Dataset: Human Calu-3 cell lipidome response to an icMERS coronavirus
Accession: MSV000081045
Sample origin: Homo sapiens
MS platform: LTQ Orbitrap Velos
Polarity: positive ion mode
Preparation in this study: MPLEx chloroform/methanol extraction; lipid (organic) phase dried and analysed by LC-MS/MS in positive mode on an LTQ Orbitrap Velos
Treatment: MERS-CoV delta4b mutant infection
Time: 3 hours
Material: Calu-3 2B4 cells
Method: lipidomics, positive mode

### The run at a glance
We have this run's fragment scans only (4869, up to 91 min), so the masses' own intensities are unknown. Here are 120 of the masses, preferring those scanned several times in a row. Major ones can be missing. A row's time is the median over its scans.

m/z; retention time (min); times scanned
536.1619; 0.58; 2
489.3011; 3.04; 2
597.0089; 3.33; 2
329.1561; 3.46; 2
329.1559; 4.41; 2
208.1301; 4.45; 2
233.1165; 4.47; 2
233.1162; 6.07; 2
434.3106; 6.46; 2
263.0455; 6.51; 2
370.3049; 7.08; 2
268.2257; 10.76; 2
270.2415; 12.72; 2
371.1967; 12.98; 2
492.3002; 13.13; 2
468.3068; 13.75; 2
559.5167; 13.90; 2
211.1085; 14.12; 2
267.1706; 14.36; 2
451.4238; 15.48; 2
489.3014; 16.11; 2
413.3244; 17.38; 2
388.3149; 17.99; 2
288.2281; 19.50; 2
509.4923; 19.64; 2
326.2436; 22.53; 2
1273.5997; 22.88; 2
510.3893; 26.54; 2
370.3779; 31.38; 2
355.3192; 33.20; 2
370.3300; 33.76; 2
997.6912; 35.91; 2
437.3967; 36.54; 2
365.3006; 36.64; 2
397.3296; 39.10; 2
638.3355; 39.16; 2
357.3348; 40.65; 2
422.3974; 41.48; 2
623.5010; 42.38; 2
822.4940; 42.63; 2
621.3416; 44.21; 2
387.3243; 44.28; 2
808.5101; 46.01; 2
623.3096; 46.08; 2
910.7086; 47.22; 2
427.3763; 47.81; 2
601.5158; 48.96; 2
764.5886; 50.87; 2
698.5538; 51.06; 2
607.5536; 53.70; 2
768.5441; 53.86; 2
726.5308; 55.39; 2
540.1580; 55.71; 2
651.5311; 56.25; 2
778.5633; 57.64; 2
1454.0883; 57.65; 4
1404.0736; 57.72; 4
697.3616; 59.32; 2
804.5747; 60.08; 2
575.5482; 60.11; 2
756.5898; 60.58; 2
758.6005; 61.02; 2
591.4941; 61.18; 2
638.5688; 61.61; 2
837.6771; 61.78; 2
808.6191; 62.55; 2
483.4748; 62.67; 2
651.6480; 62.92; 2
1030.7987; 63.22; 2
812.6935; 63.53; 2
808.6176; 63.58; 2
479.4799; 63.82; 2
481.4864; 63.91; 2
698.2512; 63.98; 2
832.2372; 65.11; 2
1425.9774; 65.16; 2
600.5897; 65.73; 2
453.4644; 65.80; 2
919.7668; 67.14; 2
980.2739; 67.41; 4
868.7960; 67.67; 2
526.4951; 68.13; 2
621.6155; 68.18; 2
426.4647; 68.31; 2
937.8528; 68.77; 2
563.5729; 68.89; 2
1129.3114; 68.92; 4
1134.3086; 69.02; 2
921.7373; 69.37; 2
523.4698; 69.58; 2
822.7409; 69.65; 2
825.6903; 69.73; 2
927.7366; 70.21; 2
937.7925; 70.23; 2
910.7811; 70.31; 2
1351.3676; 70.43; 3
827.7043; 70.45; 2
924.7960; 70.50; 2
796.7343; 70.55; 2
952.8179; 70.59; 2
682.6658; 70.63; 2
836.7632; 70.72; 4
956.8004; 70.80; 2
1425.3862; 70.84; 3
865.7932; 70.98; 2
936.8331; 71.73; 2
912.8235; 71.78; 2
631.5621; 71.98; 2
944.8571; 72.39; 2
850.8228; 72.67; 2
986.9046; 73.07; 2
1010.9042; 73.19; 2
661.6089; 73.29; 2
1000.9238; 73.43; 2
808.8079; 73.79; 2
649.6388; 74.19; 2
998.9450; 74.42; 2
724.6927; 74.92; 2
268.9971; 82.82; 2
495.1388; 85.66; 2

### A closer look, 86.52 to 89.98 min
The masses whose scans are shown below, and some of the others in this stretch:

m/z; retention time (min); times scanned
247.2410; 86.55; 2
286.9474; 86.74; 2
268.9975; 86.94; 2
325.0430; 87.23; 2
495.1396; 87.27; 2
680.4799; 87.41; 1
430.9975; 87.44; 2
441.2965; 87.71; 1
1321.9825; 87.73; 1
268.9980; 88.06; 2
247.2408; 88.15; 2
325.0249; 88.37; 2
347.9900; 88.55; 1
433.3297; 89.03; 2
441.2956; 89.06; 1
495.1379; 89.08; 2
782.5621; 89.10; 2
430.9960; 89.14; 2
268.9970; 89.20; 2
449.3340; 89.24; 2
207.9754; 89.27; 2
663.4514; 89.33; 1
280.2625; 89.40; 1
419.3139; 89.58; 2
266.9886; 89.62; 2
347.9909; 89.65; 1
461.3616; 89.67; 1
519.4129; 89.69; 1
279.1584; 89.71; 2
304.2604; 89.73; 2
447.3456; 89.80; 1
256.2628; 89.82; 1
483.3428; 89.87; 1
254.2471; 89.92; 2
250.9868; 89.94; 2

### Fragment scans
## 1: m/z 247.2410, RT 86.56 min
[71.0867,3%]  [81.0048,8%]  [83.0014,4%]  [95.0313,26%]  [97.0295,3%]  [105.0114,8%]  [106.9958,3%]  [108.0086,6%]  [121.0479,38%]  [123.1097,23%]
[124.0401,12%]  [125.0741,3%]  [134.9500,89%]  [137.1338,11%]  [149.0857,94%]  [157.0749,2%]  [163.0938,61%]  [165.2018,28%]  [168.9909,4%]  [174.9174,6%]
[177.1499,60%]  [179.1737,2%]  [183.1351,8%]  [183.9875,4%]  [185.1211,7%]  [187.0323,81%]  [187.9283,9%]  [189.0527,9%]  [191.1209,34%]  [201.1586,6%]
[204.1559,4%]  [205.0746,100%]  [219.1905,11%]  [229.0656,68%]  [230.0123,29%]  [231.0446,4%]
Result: Ion formula C18H31+; adduct and structure open. A better scan would help confirm this. Some main peaks are unassigned, so the spectrum may be mixed.

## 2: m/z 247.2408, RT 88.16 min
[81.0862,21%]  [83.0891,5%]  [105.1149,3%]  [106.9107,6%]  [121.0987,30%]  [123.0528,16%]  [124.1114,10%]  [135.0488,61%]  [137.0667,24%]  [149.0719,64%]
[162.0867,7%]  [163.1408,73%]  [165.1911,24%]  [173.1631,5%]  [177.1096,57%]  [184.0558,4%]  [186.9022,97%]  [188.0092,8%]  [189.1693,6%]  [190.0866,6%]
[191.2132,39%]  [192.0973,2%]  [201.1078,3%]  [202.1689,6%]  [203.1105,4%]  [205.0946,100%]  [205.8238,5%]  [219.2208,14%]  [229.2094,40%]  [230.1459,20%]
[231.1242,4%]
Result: Ion formula C18H31+; adduct and structure open. A better scan would help confirm this. Some main peaks are unassigned, so the spectrum may be mixed.

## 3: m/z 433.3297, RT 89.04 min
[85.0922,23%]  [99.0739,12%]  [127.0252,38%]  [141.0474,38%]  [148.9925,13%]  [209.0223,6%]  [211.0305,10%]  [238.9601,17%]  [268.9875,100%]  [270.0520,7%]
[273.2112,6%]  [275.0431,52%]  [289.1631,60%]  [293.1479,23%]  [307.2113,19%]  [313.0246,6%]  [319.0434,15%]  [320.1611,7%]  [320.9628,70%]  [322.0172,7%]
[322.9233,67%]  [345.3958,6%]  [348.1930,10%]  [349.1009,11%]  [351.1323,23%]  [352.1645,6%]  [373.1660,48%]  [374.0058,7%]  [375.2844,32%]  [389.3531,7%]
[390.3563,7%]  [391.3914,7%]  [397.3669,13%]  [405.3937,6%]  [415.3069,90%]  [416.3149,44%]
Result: Best ion formula, uncertain: C27H45O4+. A better scan would help confirm this. Some main peaks are unassigned, so the spectrum may be mixed.

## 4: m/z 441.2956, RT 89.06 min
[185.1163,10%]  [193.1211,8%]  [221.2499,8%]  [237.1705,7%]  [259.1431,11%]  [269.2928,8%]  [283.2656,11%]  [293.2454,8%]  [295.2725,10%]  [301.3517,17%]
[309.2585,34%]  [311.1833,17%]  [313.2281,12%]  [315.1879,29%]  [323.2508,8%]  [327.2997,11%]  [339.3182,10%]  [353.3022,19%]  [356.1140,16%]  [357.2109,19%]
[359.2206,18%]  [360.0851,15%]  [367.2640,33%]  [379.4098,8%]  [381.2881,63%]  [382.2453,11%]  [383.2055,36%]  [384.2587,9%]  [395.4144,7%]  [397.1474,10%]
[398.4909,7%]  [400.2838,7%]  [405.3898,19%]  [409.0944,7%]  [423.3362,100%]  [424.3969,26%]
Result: Ion formula C26H42NaO4+; adduct and structure open. This ion alone may not settle the call.

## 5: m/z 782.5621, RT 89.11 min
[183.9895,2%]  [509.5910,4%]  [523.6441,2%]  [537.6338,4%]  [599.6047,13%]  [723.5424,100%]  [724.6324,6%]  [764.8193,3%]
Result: Ion formula C42H82NNaO8P+; adduct and structure open. This ion alone may not settle the call. Some main peaks are unassigned, so the spectrum may be mixed.

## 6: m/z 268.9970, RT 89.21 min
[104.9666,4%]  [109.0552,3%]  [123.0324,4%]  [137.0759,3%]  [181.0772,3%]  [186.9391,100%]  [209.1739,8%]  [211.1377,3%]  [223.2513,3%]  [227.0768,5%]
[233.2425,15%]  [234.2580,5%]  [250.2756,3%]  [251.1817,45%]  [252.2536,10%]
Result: Reads as salt cluster ion (C6H9O6Na4+). A better scan would help confirm this.

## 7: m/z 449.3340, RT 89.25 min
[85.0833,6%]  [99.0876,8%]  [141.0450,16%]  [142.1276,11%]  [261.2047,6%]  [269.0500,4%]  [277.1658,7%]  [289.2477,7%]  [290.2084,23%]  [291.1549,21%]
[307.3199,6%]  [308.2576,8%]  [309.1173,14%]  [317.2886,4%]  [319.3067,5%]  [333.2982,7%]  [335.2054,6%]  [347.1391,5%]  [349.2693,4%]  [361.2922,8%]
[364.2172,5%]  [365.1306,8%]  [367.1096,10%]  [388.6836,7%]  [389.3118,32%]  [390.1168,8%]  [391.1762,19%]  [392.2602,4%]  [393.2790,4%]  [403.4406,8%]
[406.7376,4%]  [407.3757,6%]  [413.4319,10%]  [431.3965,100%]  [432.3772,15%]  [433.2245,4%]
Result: Best ion formula, uncertain: C26H45N2O4+. A better scan would help confirm this. Some main peaks are unassigned, so the spectrum may be mixed.

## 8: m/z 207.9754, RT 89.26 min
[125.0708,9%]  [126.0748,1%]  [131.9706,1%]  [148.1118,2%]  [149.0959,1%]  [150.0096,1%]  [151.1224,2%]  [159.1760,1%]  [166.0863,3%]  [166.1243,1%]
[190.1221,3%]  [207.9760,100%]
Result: Not annotated.

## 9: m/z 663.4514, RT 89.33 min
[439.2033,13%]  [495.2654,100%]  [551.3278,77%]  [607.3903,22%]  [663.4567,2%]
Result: [M+H]+ of C42H63O4P; best candidate, uncertain: Tris(2,4-di-tert-butylphenyl)phosphate, CC(C)(C)c1ccc(OP(=O)(Oc2ccc(C(C)(C)C)cc2C(C)(C)C)Oc2ccc(C(C)(C)C)cc2C(C)(C)C)c(C(C)(C)C)c1. Likely class: Organic phosphoric acids and derivatives.
Peaks: 663.4567: C42H64O4P+ (precursor); 607.3903: C38H56O4P+ (C4H8 lost); 551.3278: C34H48O4P+; 495.2654: C30H40O4P+; 439.2033: C26H32O4P+
Structure candidates for C42H63O4P [M+H]+, most likely first: 0.54 Tris(2,4-di-tert-butylphenyl)phosphate, CC(C)(C)c1ccc(OP(=O)(Oc2ccc(C(C)(C)C)cc2C(C)(C)C)Oc2ccc(C(C)(C)C)cc2C(C)(C)C)c(C(C)(C)C)c1; 0.04 tris(3,5-ditert-butylphenyl) phosphate, CC(C)(C)c1cc(OP(=O)(Oc2cc(C(C)(C)C)cc(C(C)(C)C)c2)Oc2cc(C(C)(C)C)cc(C(C)(C)C)c2)cc(C(C)(C)C)c1; 0.42 none of these

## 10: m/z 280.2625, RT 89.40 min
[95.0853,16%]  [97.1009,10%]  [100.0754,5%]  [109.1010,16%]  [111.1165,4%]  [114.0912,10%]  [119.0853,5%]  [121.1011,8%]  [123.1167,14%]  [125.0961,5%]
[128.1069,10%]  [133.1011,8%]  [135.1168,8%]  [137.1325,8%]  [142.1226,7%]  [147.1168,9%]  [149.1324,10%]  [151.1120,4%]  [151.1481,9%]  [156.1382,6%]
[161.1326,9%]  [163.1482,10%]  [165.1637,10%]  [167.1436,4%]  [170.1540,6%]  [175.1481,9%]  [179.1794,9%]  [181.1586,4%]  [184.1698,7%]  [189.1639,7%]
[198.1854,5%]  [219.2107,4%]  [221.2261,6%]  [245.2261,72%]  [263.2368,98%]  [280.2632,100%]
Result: Likely formula C18H33NO ([M+H]+, ion C18H34NO+). Likely class: Fatty Acyls.
Peaks: 280.2632: C18H34NO+ (precursor); 263.2368: C18H31O+ (NH3 lost); 245.2261: C18H29+ (H2O + NH3 lost); 221.2261: C16H29+ (C2H5NO lost); 198.1854: C12H24NO+ (C6H10 lost); 184.1698: C11H22NO+ (C7H12 lost); 179.1794: C13H23+; 170.1540: C10H20NO+; 165.1637: C12H21+; 163.1482: C12H19+; 156.1382: C9H18NO+; 151.1481: C11H19+; 151.1120: C10H15O+; 149.1324: C11H17+; 147.1168: C11H15+; 142.1226: C8H16NO+; 137.1325: C10H17+; 135.1168: C10H15+; 133.1011: C10H13+; 128.1069: C7H14NO+; 125.0961: C8H13O+; 123.1167: C9H15+; 121.1011: C9H13+; 119.0853: C9H11+; 114.0912: C6H12NO+; 111.1165: C8H15+; 109.1010: C8H13+; 100.0754: C5H10NO+; 97.1009: C7H13+; 95.0853: C7H11+

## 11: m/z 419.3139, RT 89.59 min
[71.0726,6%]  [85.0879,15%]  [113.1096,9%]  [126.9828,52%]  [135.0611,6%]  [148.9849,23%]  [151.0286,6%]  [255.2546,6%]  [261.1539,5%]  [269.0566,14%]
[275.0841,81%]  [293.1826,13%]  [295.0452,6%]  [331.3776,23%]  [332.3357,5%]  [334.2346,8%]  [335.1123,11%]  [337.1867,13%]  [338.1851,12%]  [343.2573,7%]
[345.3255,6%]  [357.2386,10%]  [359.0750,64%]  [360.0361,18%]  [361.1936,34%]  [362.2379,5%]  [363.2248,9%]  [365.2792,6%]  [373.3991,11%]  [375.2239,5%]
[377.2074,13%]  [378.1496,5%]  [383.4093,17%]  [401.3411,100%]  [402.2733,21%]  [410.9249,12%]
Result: Best ion formula, uncertain: C26H43O4+. A better scan would help confirm this. Some main peaks are unassigned, so the spectrum may be mixed.

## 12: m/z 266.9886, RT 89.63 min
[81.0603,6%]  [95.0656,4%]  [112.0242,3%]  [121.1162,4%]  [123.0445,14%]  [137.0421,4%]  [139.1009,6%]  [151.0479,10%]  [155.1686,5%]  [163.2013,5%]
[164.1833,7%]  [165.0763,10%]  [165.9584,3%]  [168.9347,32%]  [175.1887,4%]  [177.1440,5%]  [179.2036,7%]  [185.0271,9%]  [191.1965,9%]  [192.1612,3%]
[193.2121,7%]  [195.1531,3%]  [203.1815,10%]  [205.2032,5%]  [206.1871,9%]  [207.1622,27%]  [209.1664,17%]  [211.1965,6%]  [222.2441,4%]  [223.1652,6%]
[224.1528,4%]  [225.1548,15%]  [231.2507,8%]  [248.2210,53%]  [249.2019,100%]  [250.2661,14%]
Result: Likely inorganic or metal-containing ion. A better scan would help confirm this.

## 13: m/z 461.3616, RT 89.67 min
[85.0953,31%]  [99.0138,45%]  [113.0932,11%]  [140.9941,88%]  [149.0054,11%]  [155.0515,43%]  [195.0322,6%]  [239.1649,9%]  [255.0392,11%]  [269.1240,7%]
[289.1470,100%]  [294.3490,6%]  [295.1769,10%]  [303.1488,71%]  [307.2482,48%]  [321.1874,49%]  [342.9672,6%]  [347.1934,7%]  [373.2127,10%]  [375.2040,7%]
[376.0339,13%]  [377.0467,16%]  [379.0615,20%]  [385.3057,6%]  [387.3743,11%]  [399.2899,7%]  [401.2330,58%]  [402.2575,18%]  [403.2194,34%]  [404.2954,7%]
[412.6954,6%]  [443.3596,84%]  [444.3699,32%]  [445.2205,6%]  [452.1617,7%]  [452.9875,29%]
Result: Best ion formula, uncertain: C29H49O4+. A better scan would help confirm this. Some main peaks are unassigned, so the spectrum may be mixed.

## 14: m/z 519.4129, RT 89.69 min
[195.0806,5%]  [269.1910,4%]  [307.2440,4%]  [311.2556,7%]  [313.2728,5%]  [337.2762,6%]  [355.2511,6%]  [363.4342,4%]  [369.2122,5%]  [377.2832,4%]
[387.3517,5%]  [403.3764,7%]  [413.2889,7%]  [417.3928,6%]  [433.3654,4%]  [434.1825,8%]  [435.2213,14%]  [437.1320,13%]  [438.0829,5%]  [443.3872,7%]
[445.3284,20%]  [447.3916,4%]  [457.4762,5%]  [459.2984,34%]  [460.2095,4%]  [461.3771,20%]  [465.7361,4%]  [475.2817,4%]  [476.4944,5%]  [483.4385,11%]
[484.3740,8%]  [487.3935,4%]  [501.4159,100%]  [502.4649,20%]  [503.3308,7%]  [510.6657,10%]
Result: Best ion formula, uncertain: C31H55N2O4+. A better scan would help confirm this.

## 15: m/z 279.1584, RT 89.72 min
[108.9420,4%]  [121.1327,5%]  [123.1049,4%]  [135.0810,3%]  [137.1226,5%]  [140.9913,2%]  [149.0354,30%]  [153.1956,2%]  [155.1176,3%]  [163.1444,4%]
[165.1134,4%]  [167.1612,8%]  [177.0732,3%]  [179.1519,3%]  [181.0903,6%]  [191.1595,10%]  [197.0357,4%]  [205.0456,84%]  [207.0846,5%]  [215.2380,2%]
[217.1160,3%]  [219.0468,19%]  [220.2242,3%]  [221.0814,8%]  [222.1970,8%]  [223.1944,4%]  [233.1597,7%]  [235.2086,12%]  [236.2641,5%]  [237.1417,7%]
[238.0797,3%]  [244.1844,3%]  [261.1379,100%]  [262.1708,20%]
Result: Ion formula C16H23O4+; adduct and structure open. A better scan would help confirm this. Some main peaks are unassigned, so the spectrum may be mixed.

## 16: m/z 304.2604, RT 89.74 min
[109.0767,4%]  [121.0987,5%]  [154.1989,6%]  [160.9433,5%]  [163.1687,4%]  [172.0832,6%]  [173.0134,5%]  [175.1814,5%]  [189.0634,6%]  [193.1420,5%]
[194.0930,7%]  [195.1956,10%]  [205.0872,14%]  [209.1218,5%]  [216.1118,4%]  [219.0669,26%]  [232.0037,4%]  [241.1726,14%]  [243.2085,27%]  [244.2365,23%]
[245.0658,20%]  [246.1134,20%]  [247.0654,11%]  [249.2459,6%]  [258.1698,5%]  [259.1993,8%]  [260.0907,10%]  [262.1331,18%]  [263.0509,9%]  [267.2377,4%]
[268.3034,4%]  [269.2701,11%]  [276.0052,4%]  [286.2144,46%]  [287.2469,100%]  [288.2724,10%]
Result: Ion formula C18H35NNaO+; adduct and structure open. This ion alone may not settle the call. Some main peaks are unassigned, so the spectrum may be mixed.

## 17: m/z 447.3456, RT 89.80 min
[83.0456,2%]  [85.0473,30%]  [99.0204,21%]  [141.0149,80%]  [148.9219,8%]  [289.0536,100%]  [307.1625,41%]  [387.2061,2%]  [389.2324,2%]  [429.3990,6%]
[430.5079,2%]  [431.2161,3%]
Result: Best ion formula, uncertain: C28H47O4+. A better scan would help confirm this. Some main peaks are unassigned, so the spectrum may be mixed.

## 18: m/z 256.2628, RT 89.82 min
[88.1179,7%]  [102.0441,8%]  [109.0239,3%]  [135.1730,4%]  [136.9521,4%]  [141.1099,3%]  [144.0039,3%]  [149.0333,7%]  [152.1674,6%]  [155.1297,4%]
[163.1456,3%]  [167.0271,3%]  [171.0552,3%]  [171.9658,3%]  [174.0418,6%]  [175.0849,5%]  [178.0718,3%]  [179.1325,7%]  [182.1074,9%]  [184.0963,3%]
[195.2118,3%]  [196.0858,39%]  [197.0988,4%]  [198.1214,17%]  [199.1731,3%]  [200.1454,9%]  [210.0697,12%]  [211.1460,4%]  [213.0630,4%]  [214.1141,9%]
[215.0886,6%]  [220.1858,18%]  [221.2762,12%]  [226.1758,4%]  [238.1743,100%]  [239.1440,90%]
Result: Best ion formula, uncertain: C16H34NO+. A better scan would help confirm this. Some main peaks are unassigned, so the spectrum may be mixed.

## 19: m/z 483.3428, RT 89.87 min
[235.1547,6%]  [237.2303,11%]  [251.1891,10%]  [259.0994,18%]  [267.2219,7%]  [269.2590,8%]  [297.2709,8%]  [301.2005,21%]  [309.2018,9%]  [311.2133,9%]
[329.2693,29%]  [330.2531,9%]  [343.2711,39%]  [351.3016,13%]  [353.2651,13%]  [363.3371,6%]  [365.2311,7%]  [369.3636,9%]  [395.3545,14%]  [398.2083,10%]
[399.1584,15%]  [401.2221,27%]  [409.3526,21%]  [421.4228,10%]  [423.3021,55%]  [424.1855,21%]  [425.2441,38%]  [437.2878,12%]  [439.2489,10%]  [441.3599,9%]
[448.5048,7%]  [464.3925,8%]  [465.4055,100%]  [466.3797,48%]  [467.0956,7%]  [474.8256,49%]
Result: Best ion formula, uncertain: C29H48NaO4+. A better scan would help confirm this.

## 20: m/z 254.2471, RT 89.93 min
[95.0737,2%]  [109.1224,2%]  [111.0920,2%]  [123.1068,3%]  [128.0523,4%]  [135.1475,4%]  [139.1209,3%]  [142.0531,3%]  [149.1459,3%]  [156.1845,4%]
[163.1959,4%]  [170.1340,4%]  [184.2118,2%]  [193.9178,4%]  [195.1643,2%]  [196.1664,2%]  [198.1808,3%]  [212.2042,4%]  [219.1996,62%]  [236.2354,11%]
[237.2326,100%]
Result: Ion formula C16H32NO+; adduct and structure open. A better scan would help confirm this. Some main peaks are unassigned, so the spectrum may be mixed.

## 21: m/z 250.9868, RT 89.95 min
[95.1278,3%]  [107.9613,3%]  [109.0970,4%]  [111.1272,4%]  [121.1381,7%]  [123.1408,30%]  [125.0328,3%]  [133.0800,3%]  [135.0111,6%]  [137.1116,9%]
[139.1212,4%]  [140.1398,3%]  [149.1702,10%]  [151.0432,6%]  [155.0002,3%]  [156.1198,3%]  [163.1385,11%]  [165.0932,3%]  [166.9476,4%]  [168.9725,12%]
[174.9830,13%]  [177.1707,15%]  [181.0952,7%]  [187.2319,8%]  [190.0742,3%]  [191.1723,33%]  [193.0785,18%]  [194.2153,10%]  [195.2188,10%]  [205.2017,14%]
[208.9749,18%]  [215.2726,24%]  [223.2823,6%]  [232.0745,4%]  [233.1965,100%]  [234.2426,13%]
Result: Likely inorganic or metal-containing ion. A better scan would help confirm this.

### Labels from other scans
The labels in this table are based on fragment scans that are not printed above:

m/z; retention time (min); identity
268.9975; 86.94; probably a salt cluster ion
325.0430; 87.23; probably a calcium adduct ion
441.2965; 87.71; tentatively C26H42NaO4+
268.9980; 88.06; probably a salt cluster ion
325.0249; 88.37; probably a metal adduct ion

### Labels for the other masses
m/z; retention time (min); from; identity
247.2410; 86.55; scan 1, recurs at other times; probably C18H31+ (the spectrum may be mixed) (perhaps background, or a peak's tail)
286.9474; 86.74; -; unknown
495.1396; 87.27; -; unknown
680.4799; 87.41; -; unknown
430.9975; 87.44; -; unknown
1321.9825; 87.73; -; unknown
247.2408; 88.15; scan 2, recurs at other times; probably C18H31+ (the spectrum may be mixed) (perhaps background, or a peak's tail)
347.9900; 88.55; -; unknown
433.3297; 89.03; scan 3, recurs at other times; tentatively C27H45O4+ (the spectrum may be mixed) (perhaps background, or a peak's tail)
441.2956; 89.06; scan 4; probably C26H42NaO4+
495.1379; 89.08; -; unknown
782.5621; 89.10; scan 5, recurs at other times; probably C42H82NNaO8P+ (the spectrum may be mixed) (perhaps background, or a peak's tail)
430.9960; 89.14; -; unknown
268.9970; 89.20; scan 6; probably a salt cluster ion
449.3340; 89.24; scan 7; tentatively C26H45N2O4+ (the spectrum may be mixed)
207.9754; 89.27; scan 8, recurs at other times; unknown (perhaps background, or a peak's tail)
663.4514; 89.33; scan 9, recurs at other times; tentatively Tris(2,4-di-tert-butylphenyl)phosphate, C42H63O4P [M+H]+, usually a lab contaminant (perhaps background, or a peak's tail)
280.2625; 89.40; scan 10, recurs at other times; probably C18H33NO [M+H]+ (perhaps background, or a peak's tail)
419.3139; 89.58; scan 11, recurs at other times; tentatively C26H43O4+ (the spectrum may be mixed) (perhaps background, or a peak's tail)
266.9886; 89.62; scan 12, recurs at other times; probably an inorganic or metal-containing ion (perhaps background, or a peak's tail)
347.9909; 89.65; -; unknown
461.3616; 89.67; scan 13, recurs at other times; tentatively C29H49O4+ (the spectrum may be mixed) (perhaps background, or a peak's tail)
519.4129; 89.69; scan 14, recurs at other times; tentatively C31H55N2O4+ (perhaps background, or a peak's tail)
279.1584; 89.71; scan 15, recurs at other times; probably C16H23O4+ (the spectrum may be mixed) (perhaps background, or a peak's tail)
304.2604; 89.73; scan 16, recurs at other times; probably C18H35NNaO+ (the spectrum may be mixed) (perhaps background, or a peak's tail)
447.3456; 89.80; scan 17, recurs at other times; tentatively C28H47O4+ (the spectrum may be mixed) (perhaps background, or a peak's tail)
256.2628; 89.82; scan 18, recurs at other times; tentatively C16H34NO+ (the spectrum may be mixed) (perhaps background, or a peak's tail)
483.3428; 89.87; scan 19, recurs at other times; tentatively C29H48NaO4+ (perhaps background, or a peak's tail)
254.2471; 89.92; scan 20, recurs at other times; probably C16H32NO+ (the spectrum may be mixed) (perhaps background, or a peak's tail)
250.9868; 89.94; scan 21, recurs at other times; probably an inorganic or metal-containing ion (perhaps background, or a peak's tail)